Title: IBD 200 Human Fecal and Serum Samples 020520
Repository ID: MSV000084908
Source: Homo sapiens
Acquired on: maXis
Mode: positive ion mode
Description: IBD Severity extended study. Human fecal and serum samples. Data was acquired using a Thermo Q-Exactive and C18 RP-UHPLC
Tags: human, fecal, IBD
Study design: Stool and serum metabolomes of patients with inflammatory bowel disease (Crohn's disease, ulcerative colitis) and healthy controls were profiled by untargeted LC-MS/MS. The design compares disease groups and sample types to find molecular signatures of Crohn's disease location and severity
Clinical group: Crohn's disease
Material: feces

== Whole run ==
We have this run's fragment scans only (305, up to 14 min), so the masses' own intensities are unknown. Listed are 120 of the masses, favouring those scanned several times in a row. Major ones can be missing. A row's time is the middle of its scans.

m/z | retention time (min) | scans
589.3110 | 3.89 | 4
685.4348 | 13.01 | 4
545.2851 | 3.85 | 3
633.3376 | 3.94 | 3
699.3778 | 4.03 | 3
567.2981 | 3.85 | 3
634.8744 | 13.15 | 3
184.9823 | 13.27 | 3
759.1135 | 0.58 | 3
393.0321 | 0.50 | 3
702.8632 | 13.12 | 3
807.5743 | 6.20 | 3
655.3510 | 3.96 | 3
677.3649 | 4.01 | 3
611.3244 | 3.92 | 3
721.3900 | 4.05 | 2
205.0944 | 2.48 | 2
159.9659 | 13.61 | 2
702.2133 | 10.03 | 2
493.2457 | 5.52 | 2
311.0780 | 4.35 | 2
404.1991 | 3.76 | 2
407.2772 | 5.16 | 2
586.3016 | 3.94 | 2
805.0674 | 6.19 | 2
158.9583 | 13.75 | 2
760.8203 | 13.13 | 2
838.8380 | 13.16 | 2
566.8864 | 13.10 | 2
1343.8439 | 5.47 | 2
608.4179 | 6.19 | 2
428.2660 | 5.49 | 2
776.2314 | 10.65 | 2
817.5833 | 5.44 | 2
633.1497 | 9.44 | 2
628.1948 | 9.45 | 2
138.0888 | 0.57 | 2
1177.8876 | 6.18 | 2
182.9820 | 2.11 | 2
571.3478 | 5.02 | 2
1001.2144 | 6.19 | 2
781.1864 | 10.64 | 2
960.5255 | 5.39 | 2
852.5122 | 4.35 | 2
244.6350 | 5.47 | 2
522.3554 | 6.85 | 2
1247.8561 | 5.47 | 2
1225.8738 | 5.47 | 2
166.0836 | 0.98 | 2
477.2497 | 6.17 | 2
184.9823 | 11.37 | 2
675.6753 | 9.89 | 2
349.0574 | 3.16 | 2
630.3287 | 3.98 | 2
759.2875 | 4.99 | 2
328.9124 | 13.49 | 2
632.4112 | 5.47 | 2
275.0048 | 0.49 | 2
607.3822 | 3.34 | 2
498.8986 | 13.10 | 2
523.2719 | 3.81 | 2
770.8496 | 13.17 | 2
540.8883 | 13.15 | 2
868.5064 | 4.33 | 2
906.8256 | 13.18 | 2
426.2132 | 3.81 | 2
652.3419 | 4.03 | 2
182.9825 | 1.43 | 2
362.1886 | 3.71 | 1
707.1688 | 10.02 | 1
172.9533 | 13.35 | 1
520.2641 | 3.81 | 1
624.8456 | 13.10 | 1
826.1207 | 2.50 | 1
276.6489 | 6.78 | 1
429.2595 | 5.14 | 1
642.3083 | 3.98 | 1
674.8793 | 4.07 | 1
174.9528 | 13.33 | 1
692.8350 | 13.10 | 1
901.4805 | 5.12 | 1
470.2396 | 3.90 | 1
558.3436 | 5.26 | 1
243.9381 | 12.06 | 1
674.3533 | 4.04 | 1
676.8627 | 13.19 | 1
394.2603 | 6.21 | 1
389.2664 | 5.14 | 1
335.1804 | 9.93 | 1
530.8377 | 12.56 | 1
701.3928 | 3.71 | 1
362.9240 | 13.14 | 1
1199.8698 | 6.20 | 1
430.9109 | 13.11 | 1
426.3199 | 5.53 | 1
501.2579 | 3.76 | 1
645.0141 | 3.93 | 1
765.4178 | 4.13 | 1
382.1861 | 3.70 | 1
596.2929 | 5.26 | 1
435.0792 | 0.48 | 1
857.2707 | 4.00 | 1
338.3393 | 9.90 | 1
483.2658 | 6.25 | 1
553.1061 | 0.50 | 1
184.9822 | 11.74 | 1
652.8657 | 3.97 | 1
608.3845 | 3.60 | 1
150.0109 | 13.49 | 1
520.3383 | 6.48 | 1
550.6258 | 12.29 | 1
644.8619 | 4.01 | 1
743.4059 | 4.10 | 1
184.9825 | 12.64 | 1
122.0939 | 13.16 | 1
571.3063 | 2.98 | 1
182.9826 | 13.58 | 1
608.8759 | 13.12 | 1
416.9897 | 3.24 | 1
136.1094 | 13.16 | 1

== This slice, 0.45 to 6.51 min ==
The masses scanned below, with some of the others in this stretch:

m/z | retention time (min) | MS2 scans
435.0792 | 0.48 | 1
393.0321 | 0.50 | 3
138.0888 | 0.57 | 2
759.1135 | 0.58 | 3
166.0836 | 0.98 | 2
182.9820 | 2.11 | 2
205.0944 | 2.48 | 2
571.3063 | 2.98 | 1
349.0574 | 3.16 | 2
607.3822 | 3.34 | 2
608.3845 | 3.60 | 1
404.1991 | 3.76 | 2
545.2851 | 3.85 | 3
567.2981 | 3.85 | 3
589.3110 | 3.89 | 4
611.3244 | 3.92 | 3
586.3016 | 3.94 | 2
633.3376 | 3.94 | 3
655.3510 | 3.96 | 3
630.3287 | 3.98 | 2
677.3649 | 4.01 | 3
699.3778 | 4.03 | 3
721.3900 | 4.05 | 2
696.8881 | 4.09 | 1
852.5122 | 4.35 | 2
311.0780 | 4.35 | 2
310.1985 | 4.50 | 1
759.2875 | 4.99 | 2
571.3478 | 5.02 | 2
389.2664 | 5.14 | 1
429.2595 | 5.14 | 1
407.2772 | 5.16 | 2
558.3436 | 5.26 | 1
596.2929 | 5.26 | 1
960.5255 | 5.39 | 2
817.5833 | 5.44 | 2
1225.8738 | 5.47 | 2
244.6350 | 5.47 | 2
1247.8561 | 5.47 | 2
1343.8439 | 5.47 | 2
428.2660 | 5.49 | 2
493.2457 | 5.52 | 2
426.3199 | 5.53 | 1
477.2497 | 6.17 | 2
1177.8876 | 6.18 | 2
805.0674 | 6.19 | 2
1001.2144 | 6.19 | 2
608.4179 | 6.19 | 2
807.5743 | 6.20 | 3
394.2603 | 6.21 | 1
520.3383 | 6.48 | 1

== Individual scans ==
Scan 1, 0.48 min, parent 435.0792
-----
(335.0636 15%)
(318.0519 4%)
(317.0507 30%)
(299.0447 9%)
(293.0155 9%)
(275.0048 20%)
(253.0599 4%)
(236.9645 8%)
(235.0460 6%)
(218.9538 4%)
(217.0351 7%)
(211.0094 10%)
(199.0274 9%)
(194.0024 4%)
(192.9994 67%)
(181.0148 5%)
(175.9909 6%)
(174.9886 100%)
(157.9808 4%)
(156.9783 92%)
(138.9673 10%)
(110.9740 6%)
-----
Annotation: Reads as metal adduct ion.

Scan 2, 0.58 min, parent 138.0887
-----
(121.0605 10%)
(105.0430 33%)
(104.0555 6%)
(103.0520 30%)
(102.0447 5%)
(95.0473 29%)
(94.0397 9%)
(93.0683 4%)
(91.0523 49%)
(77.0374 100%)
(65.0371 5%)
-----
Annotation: Losses from the precursor: H2O + NH3 to 103.0520. By mass alone: 94.0397 C4H4N3+.

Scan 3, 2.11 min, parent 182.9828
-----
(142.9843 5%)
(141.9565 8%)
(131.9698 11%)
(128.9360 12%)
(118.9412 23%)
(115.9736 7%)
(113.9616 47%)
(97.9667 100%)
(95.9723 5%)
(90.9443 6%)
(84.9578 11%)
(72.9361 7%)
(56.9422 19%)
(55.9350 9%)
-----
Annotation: Reads as inorganic or metal-containing ion.

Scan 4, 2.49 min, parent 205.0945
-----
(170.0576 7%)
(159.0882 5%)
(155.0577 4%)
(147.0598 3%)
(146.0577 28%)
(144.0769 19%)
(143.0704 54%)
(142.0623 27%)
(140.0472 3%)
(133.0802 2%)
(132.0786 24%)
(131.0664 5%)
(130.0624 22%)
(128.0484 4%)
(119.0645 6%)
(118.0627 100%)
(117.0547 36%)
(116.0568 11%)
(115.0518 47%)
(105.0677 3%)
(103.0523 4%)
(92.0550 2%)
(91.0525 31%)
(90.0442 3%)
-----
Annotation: Best ion formula, uncertain: C11H13N2O2+. A better scan would help confirm this. Some main peaks are unassigned, so the spectrum may be mixed.

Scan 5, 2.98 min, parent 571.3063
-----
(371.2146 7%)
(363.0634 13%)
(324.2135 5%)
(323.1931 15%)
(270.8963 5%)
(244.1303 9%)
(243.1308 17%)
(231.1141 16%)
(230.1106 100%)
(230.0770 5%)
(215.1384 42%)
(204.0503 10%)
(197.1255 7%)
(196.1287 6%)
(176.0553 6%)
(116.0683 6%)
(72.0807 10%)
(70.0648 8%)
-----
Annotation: Composition C25H43N6O9+; not identified further.

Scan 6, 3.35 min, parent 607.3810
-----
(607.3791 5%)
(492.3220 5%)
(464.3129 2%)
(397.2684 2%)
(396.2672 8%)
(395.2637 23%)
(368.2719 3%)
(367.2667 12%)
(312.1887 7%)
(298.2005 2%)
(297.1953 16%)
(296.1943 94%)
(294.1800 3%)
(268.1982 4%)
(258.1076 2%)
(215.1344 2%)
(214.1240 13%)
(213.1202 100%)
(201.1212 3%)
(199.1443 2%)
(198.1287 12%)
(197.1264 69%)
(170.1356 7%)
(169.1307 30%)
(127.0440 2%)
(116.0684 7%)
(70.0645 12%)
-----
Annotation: [M+H]+ of C30H50N6O7; a weak lead is CC(C)C(NC(=O)C1CCCN1)C(=O)NC(C(=O)NC(C(=O)N1CCCC1C(=O)N1CCCC1C(=O)O)C(C)C)C(C)C or something close to it.
Peak formulas, by exact mass:
- m/z 607.3791 precursor
- m/z 395.2637 C20H35N4O4+
- m/z 367.2667 C14H35N6O5+
- m/z 213.1202 C5H17N4O5+
- m/z 197.1264 C8H15N5O+•
- m/z 70.0645 C4H8N+

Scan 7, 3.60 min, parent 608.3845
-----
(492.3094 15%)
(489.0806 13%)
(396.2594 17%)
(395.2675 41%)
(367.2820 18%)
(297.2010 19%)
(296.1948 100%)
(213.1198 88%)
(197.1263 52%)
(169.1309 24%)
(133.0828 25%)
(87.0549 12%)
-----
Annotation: Composition C26H58NO14+; not identified further. A better scan would help confirm this. Some main peaks are unassigned, so the spectrum may be mixed.

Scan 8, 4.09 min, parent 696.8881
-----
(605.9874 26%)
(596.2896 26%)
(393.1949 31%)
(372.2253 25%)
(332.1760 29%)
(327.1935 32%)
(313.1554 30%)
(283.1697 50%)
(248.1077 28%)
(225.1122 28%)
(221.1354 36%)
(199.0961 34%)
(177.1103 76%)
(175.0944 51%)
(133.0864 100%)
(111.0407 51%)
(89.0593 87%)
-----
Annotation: By mass alone: 133.0864 C6H13O3+, 89.0593 C4H9O2+.

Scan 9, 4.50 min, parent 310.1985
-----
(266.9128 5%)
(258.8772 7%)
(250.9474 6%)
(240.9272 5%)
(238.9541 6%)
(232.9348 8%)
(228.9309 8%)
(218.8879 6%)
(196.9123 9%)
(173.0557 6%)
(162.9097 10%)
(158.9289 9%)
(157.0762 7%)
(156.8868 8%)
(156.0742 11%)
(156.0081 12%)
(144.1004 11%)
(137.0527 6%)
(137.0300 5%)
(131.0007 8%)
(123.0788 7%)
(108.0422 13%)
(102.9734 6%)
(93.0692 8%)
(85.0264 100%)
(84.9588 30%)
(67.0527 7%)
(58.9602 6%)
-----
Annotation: Best ion formula, uncertain: C17H28NO4+. Some main peaks are unassigned, so the spectrum may be mixed.

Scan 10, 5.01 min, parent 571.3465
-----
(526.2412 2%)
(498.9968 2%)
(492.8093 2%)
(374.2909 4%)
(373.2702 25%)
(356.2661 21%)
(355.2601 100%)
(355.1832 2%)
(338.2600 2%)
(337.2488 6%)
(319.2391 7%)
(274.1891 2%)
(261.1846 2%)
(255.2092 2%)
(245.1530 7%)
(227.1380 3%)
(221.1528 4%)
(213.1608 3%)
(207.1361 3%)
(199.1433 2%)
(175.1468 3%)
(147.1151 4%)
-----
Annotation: Best ion formula, uncertain: C30H51O10+. A better scan would help confirm this. Some main peaks are unassigned, so the spectrum may be mixed.

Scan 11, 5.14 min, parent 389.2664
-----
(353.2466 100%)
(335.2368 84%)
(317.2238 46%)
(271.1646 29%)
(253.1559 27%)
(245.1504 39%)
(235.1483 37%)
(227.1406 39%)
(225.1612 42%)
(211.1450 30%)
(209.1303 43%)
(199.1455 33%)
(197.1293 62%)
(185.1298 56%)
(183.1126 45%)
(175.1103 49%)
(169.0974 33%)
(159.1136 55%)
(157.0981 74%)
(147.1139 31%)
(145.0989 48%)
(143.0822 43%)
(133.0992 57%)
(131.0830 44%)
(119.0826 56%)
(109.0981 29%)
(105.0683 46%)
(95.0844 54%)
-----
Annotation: Composition C24H37O4+; not identified further. A better scan would help confirm this. Some main peaks are unassigned, so the spectrum may be mixed.

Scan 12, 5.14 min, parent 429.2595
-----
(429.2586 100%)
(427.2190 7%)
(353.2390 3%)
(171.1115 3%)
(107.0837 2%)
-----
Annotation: Best ion formula, uncertain: C24H38NaO5+. A better scan would help confirm this.

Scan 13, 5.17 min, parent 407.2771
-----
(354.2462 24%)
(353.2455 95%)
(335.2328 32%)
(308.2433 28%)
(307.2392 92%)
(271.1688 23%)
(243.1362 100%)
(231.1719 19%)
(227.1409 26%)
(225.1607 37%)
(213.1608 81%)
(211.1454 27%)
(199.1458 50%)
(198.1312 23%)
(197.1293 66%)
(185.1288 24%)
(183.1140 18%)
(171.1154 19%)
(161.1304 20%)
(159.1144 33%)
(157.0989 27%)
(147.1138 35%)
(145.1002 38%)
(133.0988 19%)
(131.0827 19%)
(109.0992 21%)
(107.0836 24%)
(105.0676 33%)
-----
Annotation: 3-alpha-7-beta-12-keto, C24H38O5, [M+H]+, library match (level 2). SMILES CC(CCC(=O)O)C1CCC2C3C(O)CC4CC(O)CCC4(C)C3CC(=O)C12C.
Peak formulas, by exact mass:
- m/z 353.2455 C24H33O2+ loss of 3 H2O
- m/z 145.1002 C11H13+

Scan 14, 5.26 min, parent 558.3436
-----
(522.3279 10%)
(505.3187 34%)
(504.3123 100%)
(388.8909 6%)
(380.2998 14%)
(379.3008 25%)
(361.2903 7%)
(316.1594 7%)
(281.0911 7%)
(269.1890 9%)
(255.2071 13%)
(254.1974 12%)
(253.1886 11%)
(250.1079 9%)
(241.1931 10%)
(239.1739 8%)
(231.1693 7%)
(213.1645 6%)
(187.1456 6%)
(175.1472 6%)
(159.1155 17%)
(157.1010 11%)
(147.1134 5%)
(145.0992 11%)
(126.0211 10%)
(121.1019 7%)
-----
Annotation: [M+H]+ of C29H51NO7S; a weak lead is CC(CCCC(C)C1CCC2C3C(O)CC4CC(O)CCC4(C)C3CC(O)C12C)C(=O)NCCS(=O)(=O)O or something close to it. Likely class: Steroids and steroid derivatives.
Possible structures for C29H51NO7S [M+H]+ (probability):
- CC(CCCC(C)C1CCC2C3C(O)CC4CC(O)CCC4(C)C3CC(O)C12C)C(=O)NCCS(=O)(=O)O (0.27)
- CC(CCCC(C)C1C(O)CC2C3C(O)CC4CC(O)CCC4(C)C3CCC21C)C(=O)NCCS(=O)(=O)O (in silico) (0.06)
- CC(CCCC(C)C1CCC2C3C(O)CC4CC(O)CC(O)C4(C)C3CCC12C)C(=O)NCCS(=O)(=O)O (0.05)
- something else (0.62)
Peak formulas, by exact mass:
- m/z 505.3187 C26H49O7S+ loss of C3H3N
- m/z 504.3123 C29H46NO4S+ loss of 3 H2O
- m/z 269.1890 C19H25O+
- m/z 250.1079 C13H16NO4+
- m/z 213.1645 C16H21+
- m/z 175.1472 C13H19+
- m/z 157.1010 C12H13+
- m/z 126.0211 C2H8NO3S+
- m/z 121.1019 C9H13+

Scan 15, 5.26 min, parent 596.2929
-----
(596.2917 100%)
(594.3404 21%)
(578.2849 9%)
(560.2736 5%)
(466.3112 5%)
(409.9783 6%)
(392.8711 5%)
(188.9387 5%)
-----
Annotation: Losses from the precursor: H2O to 578.2849, 2 H2O to 560.2736.

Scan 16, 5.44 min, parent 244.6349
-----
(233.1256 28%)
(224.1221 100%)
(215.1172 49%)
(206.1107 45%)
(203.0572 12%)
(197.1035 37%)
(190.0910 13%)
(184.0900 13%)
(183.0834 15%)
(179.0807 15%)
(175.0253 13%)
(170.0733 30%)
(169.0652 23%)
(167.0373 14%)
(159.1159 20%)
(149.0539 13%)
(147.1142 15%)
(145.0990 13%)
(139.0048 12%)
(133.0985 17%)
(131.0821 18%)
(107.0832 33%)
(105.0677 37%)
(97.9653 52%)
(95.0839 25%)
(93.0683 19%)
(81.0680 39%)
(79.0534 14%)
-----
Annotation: No annotation.

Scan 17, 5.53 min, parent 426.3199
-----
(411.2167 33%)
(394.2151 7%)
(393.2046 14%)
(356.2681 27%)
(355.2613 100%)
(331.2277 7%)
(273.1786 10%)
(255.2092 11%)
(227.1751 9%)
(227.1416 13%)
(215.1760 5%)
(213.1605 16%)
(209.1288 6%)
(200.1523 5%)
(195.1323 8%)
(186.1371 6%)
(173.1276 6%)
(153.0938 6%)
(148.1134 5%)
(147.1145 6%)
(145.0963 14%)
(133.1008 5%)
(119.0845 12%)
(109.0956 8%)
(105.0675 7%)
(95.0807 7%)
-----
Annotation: Best ion formula, uncertain: C24H44NO5+. A better scan would help confirm this.

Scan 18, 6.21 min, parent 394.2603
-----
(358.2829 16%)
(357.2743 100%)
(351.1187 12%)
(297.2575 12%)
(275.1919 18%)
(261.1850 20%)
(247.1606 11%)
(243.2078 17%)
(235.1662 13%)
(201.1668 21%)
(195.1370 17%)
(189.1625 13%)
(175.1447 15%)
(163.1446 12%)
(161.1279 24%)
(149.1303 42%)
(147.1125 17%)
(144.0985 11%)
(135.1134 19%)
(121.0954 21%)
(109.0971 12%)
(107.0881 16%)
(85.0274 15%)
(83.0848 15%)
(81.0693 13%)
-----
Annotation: By mass alone: 147.1125 C6H15N2O2+, 83.0848 C6H11+, 81.0693 C6H9+.

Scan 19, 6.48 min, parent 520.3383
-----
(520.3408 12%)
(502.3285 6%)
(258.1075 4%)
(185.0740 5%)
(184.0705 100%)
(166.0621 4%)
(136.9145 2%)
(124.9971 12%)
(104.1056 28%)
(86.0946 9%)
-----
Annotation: Best ion formula, uncertain: C26H51NO7P+. A better scan would help confirm this.

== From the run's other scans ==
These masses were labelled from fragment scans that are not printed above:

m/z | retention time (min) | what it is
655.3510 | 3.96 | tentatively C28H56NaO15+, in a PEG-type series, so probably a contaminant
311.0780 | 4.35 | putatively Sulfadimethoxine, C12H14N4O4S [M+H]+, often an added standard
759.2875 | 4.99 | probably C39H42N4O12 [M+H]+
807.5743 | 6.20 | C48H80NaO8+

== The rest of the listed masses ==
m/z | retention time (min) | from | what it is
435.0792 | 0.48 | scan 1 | probably a metal adduct ion
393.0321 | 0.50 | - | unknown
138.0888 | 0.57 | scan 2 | unknown
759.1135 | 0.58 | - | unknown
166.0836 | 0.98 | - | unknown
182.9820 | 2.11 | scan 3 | probably an inorganic or metal-containing ion
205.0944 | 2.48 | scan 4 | tentatively C11H13N2O2+ (the spectrum may be mixed)
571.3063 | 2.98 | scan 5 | probably C25H43N6O9+
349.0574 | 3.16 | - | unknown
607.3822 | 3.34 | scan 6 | tentatively CC(C)C(NC(=O)C1CCCN1)C(=O)NC(C(=O)NC(C(=O)N1CCCC1C(=O)N1CCCC1C(=O)O)C(C)C)C(C)C or an isomer, C30H50N6O7 [M+H]+
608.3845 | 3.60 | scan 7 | probably C26H58NO14+ (the spectrum may be mixed)
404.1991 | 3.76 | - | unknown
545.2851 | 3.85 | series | probably a PEG-type polymer or detergent, in a series with steps of C2H4O
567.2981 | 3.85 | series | probably a PEG-type polymer or detergent, in a series with steps of C2H4O
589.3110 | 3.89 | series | probably a PEG-type polymer or detergent, in a series with steps of C2H4O
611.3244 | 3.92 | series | probably a PEG-type polymer or detergent, in a series with steps of C2H4O
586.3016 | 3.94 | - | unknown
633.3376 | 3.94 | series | probably a PEG-type polymer or detergent, in a series with steps of C2H4O
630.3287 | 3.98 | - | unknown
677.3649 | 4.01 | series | probably a PEG-type polymer or detergent, in a series with steps of C2H4O
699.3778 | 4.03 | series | probably a PEG-type polymer or detergent, in a series with steps of C2H4O
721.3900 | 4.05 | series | probably a PEG-type polymer or detergent, in a series with steps of C2H4O
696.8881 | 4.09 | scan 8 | unknown
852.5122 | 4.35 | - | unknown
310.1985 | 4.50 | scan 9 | tentatively C17H28NO4+ (the spectrum may be mixed)
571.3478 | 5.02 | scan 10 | tentatively C30H51O10+ (the spectrum may be mixed)
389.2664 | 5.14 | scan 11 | probably C24H37O4+ (the spectrum may be mixed)
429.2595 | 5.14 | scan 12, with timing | probably [M+Na]+ of the molecule that gives 407.2772 (putatively 3-alpha-7-beta-12-keto)
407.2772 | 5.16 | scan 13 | putatively 3-alpha-7-beta-12-keto, C24H38O5 [M+H]+
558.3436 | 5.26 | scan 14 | tentatively CC(CCCC(C)C1CCC2C3C(O)CC4CC(O)CCC4(C)C3CC(O)C12C)C(=O)NCCS(=O)(=O)O or an isomer, C29H51NO7S [M+H]+
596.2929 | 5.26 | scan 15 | unknown
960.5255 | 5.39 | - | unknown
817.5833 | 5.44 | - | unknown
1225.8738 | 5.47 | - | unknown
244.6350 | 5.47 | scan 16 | unknown
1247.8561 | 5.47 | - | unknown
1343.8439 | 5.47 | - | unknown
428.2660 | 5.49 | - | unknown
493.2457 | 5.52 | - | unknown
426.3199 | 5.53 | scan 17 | tentatively C24H44NO5+
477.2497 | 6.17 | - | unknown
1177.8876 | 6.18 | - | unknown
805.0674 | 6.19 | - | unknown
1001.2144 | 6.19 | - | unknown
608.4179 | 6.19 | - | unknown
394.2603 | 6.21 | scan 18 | unknown
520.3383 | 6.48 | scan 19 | tentatively C26H51NO7P+

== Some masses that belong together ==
- At 5.16 min, 2 masses probably come from one molecule, putatively 3-alpha-7-beta-12-keto (C24H38O5): 407.2772 [M+H]+ and 429.2595 [M+Na]+.